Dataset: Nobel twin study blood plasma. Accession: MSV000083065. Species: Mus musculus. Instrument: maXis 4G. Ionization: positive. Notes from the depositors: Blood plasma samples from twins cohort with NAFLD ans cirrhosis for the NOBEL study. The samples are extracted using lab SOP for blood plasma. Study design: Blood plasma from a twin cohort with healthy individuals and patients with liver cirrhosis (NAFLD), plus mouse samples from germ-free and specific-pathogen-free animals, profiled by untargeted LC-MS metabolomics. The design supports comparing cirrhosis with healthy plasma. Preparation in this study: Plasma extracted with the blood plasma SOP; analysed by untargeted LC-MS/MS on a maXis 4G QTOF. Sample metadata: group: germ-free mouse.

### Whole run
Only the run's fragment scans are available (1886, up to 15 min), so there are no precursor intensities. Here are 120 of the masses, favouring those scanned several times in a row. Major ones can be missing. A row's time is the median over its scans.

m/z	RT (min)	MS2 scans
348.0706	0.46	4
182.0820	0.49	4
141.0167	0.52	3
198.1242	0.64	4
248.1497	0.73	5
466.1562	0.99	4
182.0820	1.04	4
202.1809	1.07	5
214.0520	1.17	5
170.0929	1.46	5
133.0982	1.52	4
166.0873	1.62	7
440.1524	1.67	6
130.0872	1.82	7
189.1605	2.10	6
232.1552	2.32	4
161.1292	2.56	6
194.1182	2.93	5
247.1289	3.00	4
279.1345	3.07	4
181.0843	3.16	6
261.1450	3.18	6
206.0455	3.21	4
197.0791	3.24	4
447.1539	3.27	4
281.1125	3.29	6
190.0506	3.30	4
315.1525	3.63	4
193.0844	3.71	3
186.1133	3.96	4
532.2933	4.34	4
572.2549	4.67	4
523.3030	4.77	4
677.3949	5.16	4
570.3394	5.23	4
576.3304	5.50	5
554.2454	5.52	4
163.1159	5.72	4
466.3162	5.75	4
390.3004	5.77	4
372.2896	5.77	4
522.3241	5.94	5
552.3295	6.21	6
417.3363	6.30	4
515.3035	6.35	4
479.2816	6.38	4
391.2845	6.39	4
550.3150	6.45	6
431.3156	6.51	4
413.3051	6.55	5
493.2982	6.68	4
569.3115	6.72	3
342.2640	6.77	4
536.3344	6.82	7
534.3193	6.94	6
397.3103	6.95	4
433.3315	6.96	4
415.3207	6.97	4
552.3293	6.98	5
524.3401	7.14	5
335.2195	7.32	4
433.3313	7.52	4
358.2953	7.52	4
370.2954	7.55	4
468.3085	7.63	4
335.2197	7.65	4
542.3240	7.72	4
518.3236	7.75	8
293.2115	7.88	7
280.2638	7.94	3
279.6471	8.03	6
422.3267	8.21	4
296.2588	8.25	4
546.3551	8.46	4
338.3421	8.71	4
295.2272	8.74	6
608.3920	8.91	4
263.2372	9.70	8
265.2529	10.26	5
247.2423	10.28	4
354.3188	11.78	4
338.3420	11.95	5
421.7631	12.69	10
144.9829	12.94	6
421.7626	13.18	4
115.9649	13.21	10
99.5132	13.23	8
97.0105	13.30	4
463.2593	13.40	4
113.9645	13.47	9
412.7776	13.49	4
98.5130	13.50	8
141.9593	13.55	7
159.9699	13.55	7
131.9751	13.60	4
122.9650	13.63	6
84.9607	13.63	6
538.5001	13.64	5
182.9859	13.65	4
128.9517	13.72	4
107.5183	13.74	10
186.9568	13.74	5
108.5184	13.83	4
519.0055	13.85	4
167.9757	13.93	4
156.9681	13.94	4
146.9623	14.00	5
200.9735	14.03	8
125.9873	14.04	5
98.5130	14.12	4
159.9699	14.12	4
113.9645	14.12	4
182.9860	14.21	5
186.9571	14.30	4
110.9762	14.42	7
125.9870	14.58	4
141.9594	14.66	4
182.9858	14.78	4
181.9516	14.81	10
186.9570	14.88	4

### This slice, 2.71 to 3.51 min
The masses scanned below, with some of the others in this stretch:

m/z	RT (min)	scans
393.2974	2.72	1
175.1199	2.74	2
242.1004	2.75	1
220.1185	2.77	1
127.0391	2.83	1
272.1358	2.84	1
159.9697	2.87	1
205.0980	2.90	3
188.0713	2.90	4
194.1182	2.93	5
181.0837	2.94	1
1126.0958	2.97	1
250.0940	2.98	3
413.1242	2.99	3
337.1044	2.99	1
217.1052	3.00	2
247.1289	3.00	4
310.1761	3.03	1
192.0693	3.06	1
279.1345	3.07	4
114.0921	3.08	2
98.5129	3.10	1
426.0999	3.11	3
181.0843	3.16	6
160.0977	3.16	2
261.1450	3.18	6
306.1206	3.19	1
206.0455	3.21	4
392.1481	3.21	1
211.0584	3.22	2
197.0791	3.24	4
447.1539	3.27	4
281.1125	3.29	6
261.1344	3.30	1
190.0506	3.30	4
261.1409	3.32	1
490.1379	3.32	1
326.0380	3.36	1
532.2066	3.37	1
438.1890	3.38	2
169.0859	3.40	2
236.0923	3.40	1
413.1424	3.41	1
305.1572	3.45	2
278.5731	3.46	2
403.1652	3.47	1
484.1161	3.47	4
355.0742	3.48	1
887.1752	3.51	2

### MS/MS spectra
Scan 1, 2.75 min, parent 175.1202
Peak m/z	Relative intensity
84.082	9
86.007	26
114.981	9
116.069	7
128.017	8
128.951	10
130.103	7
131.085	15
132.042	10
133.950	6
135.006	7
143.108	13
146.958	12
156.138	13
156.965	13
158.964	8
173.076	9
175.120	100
Small ions: 143.108 C8H15O2+. No formula scored well. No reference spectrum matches.

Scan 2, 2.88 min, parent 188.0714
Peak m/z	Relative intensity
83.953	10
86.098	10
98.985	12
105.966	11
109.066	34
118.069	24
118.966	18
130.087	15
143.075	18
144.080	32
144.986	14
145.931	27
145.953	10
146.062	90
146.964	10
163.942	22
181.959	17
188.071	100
Tentative composition C11H10NO2+. Much of the strong signal is not assigned to this ion.

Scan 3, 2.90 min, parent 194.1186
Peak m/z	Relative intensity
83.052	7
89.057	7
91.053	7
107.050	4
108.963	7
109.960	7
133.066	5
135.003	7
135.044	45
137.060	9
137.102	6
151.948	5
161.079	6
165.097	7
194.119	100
Ion formula C11H16NO2+; adduct and structure open. This scan alone may not settle the call.

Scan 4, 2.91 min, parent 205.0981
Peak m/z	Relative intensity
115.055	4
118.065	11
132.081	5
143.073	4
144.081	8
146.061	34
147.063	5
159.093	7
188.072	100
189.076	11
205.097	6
Putatively Tryptophan (C11H12N2O2, [M+H]+): NC(Cc1c[nH]c2ccccc12)C(=O)O Could also be O=C(O)CNCc1c[nH]c2ccccc12.
Peak formulas, by exact mass: 115.055: C9H7+; 118.065: C8H8N+; 132.081: C9H10N+; 144.081: C10H10N+; 146.061: C9H8NO+; 159.093: C10H11N2+; 188.072: C11H10NO2+; 205.097: C11H13N2O2+ (precursor)

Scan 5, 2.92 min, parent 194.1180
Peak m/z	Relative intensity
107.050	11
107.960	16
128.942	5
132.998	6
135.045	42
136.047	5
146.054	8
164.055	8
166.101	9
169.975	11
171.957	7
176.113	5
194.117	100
Ion formula C11H16NO2+; adduct and structure open.

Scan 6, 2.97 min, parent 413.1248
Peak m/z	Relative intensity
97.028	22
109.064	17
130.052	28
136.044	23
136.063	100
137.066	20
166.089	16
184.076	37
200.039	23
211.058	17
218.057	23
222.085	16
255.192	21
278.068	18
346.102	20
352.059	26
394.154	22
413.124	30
No formula scored well. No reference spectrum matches.

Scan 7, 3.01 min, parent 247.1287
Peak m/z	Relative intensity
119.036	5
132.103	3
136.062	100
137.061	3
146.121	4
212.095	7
Ion formula C10H19N2O5+; adduct and structure open. This scan alone may not settle the call.

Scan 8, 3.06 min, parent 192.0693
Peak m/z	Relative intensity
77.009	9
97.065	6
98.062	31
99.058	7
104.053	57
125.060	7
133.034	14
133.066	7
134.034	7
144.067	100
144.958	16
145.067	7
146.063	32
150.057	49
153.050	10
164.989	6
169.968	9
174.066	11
Tentative composition C7H14NO3S+. The call may need more than this one scan.

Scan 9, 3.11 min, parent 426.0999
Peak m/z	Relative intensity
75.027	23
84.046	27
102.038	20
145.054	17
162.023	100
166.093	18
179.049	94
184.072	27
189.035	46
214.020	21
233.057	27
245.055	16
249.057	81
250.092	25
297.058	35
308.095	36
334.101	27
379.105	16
Mass differences fit C5H7NO3 to 297.058. Small ions: 84.046 C4H6NO+. Often a marker: 84.046 (glutamate or glutamine fragment); isomers are possible. No formula scored well. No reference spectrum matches.

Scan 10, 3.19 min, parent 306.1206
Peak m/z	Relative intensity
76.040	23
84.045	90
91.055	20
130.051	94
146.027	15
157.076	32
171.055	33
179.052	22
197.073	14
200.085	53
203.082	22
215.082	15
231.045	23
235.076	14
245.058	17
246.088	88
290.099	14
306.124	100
Small ions: 130.051 C5H8NO3+, 91.055 C7H7+, 84.045 C4H6NO+, 76.040 C2H6NO2+. Often a marker: 91.055 (benzyl or tropylium), 84.045 (glutamate or glutamine fragment); isomers are possible. No formula scored well. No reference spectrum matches.

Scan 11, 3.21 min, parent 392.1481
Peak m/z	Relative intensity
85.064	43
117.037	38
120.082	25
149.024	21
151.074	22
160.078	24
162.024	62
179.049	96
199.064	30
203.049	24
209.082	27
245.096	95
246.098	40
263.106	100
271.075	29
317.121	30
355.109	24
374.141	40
Mass differences fit H2O to 374.141, C5H7NO3 to 263.106. No formula scored well. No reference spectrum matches.

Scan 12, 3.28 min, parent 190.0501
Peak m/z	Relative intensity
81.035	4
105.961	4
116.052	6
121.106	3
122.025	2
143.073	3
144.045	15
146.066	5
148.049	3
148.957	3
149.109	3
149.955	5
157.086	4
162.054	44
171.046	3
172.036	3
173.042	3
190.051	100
Ion C10H8NO3+, likely [M+H]+ of C10H7NO3; structure open.

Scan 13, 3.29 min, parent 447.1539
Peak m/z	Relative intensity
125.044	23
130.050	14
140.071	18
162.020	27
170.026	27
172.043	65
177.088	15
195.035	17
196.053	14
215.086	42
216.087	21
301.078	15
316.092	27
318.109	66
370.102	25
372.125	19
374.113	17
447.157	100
Tentative composition C17H27N4O8S+. This scan alone may not settle the call.
Ranked candidates for C17H26N4O8S [M+H]+: CCCN1C(=O)CC(SCC(NC(=O)CCC(N)C(=O)O)C(=O)NCC(=O)O)C1=O (in silico), p=8%; NC(CCC(=O)NC(CSCC(=O)C(=O)N1CCCC1)C(=O)NCC(=O)O)C(=O)O, p=6%; CN(C(=O)O)C(=O)C(CSCC(=O)C(=O)N1CCCC1)NC(=O)CCC(N)C(=O)O, p=3%; none of these, p=83%
Peak formulas, by exact mass: 130.050: C5H8NO3+; 140.071: C7H10NO2+; 172.043: C7H10NO2S+; 177.088: C6H13N2O4+; 195.035: C7H7N4OS+; 316.092: C12H16N2O8+•; 318.109: C15H16N3O5+; 372.125: C15H22N3O6S+; 447.157: C17H27N4O8S+ (precursor)

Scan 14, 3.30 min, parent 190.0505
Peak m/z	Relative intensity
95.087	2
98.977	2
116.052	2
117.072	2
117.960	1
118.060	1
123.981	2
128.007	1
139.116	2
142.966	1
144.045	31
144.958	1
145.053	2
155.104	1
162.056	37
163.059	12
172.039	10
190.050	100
Tentatively Kynurenic acid, O=C(O)c1cc(=O)c2ccccc2[nH]1 (C10H7NO3, [M+H]+). This scan alone may not settle the call.
Ranked candidates for C10H7NO3 [M+H]+: Kynurenic acid, O=C(O)c1cc(=O)c2ccccc2[nH]1, p=54%; 8-hydroxy-2-quinolinecarboxylic acid, O=C(O)c1ccc2cccc(O)c2n1, p=10%; none of these, p=36%
Peak formulas, by exact mass: 144.045: C9H6NO+; 162.056: C9H8NO2+; 190.050: C10H8NO3+ (precursor)

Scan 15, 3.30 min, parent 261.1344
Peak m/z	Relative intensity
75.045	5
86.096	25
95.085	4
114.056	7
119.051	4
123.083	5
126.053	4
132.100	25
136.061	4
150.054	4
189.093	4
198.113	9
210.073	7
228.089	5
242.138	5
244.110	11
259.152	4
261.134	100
Mass differences fit NH3 to 244.110. Small ions: 114.056 C5H8NO2+, 86.096 C5H12N+, 75.045 C3H7O2+. Often a marker: 86.096 (leucine or isoleucine immonium); isomers are possible. No formula scored well. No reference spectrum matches.

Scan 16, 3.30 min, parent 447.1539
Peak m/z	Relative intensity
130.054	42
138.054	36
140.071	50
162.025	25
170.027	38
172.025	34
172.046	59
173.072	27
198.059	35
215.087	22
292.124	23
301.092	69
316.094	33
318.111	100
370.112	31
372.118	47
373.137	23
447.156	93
Tentative composition C17H27N4O8S+. This scan alone may not settle the call.
Ranked candidates for C17H26N4O8S [M+H]+: CCCN1C(=O)CC(SCC(NC(=O)CCC(N)C(=O)O)C(=O)NCC(=O)O)C1=O (in silico), p=8%; NC(CCC(=O)NC(CSCC(=O)C(=O)N1CCCC1)C(=O)NCC(=O)O)C(=O)O, p=6%; CN(C(=O)O)C(=O)C(CSCC(=O)C(=O)N1CCCC1)NC(=O)CCC(N)C(=O)O, p=3%; none of these, p=83%
Peak formulas, by exact mass: 130.054: C8H6N2+•; 138.054: C5H6N4O+•; 140.071: C7H10NO2+; 162.025: C8H6N2S+•; 170.027: C7H8NO2S+; 172.025: C6H6NO5+; 172.046: C3H10NO7+; 173.072: C10H9N2O+; 198.059: C9H12NO2S+; 292.124: C12H22NO5S+; 301.092: C11H15N3O7+•; 316.094: C15H14N3O5+; 318.111: C15H16N3O5+; 373.137: C14H21N4O8+; 447.156: C17H27N4O8S+ (precursor)

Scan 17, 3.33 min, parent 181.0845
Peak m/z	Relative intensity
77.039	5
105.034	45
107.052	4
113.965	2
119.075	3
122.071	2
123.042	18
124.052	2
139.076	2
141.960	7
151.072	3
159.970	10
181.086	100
Reads as inorganic or metal-containing ion. This scan alone may not settle the call.

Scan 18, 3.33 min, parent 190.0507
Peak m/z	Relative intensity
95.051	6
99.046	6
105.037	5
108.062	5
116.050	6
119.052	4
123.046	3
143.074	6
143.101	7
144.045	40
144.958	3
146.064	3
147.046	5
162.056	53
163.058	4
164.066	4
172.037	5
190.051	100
Ion C10H8NO3+, likely [M+H]+ of C10H7NO3; structure open. This scan alone may not settle the call.
Ranked candidates for C10H7NO3 [M+H]+: 8-hydroxy-2-quinolinecarboxylic acid, O=C(O)c1ccc2cccc(O)c2n1, p=12%; Kynurenic acid, O=C(O)c1cc(=O)c2ccccc2[nH]1, p=9%; 2-oxoquinolizine-3-carboxylic acid, O=C(O)c1cn2ccccc2cc1=O, p=3%; none of these, p=76%
Peak formulas, by exact mass: 116.050: C8H6N+; 144.045: C9H6NO+; 162.056: C9H8NO2+; 190.051: C10H8NO3+ (precursor)

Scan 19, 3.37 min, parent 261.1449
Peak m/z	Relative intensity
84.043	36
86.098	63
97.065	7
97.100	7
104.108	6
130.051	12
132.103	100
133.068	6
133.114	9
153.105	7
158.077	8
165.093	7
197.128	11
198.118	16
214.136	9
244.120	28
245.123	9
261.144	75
Mass differences fit NH3 to 244.120, C5H7NO3 to 132.103. Small ions: 132.103 C6H14NO2+, 130.051 C5H8NO3+, 104.108 C5H14NO+, 97.065 C6H9O+, 86.098 C5H12N+. Often a marker: 86.098 (leucine or isoleucine immonium); isomers are possible. No formula scored well. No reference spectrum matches.

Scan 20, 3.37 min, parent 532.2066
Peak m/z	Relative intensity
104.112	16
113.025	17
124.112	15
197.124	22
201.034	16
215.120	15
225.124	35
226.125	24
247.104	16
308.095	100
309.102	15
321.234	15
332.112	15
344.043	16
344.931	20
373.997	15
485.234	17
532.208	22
Small ions: 124.112 C8H14N+. No formula scored well. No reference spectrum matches.

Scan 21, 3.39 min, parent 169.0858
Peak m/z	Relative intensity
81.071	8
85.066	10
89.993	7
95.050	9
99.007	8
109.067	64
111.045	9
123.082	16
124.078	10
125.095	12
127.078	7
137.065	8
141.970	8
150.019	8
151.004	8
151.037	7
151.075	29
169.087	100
Ion C9H13O3+, likely [M+H]+ of C9H12O3; structure open.

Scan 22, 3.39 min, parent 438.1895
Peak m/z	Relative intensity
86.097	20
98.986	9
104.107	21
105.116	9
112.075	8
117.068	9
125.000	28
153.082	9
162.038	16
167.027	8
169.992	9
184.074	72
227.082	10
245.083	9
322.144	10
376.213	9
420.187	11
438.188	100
Small ions: 104.107 C5H14NO+, 86.097 C5H12N+. Often a marker: 104.107 (choline); isomers are possible. No formula scored well. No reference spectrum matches.

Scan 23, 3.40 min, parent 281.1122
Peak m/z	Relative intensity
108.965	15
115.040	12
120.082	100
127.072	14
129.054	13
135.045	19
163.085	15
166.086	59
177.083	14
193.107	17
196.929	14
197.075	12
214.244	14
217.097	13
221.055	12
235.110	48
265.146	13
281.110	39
Tentative composition C13H17N2O5+.

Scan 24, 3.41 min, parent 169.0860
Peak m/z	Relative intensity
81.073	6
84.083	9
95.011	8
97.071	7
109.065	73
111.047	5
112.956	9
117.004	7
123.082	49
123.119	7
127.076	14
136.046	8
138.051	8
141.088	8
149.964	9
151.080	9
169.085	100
Mass differences fit C2H2O to 127.076, CH2O2 to 123.082, C2H4O2 to 109.065. Small ions: 123.082 C8H11O+. No formula scored well. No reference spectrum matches.

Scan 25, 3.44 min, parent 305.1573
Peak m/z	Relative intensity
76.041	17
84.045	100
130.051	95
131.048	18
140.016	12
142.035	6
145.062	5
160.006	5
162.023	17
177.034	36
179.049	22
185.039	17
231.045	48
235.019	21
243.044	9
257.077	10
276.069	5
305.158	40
Tentative composition C12H26NaO7+. Another ion of the same compound would help confirm this. Much of the strong signal is not assigned to this ion.

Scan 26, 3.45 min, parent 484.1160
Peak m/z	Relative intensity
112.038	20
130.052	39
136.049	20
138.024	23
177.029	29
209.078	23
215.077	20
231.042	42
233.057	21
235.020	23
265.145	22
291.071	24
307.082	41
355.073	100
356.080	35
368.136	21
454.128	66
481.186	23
No formula scored well. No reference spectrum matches.

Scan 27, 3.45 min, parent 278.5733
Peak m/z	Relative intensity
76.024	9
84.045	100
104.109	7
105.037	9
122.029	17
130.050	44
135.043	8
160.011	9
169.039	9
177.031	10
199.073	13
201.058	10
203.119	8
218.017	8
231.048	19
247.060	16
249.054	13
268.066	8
No formula scored well. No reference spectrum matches.

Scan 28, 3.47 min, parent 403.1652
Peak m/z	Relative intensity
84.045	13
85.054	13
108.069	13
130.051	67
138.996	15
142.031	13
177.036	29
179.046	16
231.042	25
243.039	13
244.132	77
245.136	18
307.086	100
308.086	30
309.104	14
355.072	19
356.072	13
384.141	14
Small ions: 130.051 C5H8NO3+, 84.045 C4H6NO+. No formula scored well. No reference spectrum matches.

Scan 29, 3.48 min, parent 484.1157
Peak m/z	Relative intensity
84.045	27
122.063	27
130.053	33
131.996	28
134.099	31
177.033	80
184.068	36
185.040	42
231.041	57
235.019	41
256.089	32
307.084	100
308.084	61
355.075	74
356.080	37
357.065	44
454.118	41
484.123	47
Mass differences fit C5H7NO3 to 355.075, C6H8O6 to 308.084. Small ions: 84.045 C4H6NO+. Often a marker: 84.045 (glutamate or glutamine fragment); isomers are possible. No formula scored well. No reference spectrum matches.

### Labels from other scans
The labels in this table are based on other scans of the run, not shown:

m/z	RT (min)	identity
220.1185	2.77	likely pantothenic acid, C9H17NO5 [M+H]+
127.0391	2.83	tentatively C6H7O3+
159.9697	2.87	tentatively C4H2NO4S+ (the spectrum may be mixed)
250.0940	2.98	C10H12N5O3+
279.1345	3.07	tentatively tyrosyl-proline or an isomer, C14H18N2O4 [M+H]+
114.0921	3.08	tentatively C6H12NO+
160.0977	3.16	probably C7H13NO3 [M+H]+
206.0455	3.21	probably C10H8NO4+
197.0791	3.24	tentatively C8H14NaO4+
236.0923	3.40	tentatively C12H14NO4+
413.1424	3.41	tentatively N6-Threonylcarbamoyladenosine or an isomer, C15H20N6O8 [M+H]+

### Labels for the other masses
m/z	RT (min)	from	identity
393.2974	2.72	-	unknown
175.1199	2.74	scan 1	unknown
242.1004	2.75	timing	probably [M+Na]+ of the molecule that gives 220.1185 (likely pantothenic acid)
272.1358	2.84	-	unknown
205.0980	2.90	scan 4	putatively Tryptophan or an isomer, C11H12N2O2 [M+H]+
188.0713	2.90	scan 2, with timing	probably [M+H-NH3]+ of the molecule that gives 205.0980 (putatively Tryptophan or an isomer)
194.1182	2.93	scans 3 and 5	probably C11H16NO2+
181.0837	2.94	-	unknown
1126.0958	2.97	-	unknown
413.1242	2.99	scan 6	unknown
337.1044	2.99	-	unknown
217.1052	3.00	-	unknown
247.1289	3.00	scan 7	probably C10H19N2O5+
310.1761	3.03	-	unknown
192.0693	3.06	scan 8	tentatively C7H14NO3S+
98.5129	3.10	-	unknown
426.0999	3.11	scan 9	unknown
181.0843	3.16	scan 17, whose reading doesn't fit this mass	unknown
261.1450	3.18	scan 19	unknown
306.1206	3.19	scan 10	unknown
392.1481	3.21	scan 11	unknown
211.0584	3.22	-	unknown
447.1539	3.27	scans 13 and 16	tentatively C17H27N4O8S+
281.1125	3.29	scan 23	tentatively C13H17N2O5+
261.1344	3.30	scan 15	unknown
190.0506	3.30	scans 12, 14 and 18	tentatively Kynurenic acid, C10H7NO3 [M+H]+
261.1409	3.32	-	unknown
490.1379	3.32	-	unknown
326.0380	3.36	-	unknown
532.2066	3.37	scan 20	unknown
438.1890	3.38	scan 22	unknown
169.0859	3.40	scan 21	probably C9H12O3 [M+H]+
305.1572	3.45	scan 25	tentatively C12H26NaO7+ (the spectrum may be mixed)
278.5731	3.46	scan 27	unknown
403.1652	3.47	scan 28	unknown
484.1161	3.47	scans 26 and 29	unknown
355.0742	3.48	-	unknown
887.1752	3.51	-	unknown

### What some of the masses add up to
- At 2.77 min, 2 masses probably come from one molecule, likely pantothenic acid (C9H17NO5): 220.1185 [M+H]+ and 242.1004 [M+Na]+.
- At 2.90 min, 2 masses probably come from one molecule, putatively Tryptophan or an isomer (C11H12N2O2): 205.0980 [M+H]+ and 188.0713 [M+H-NH3]+.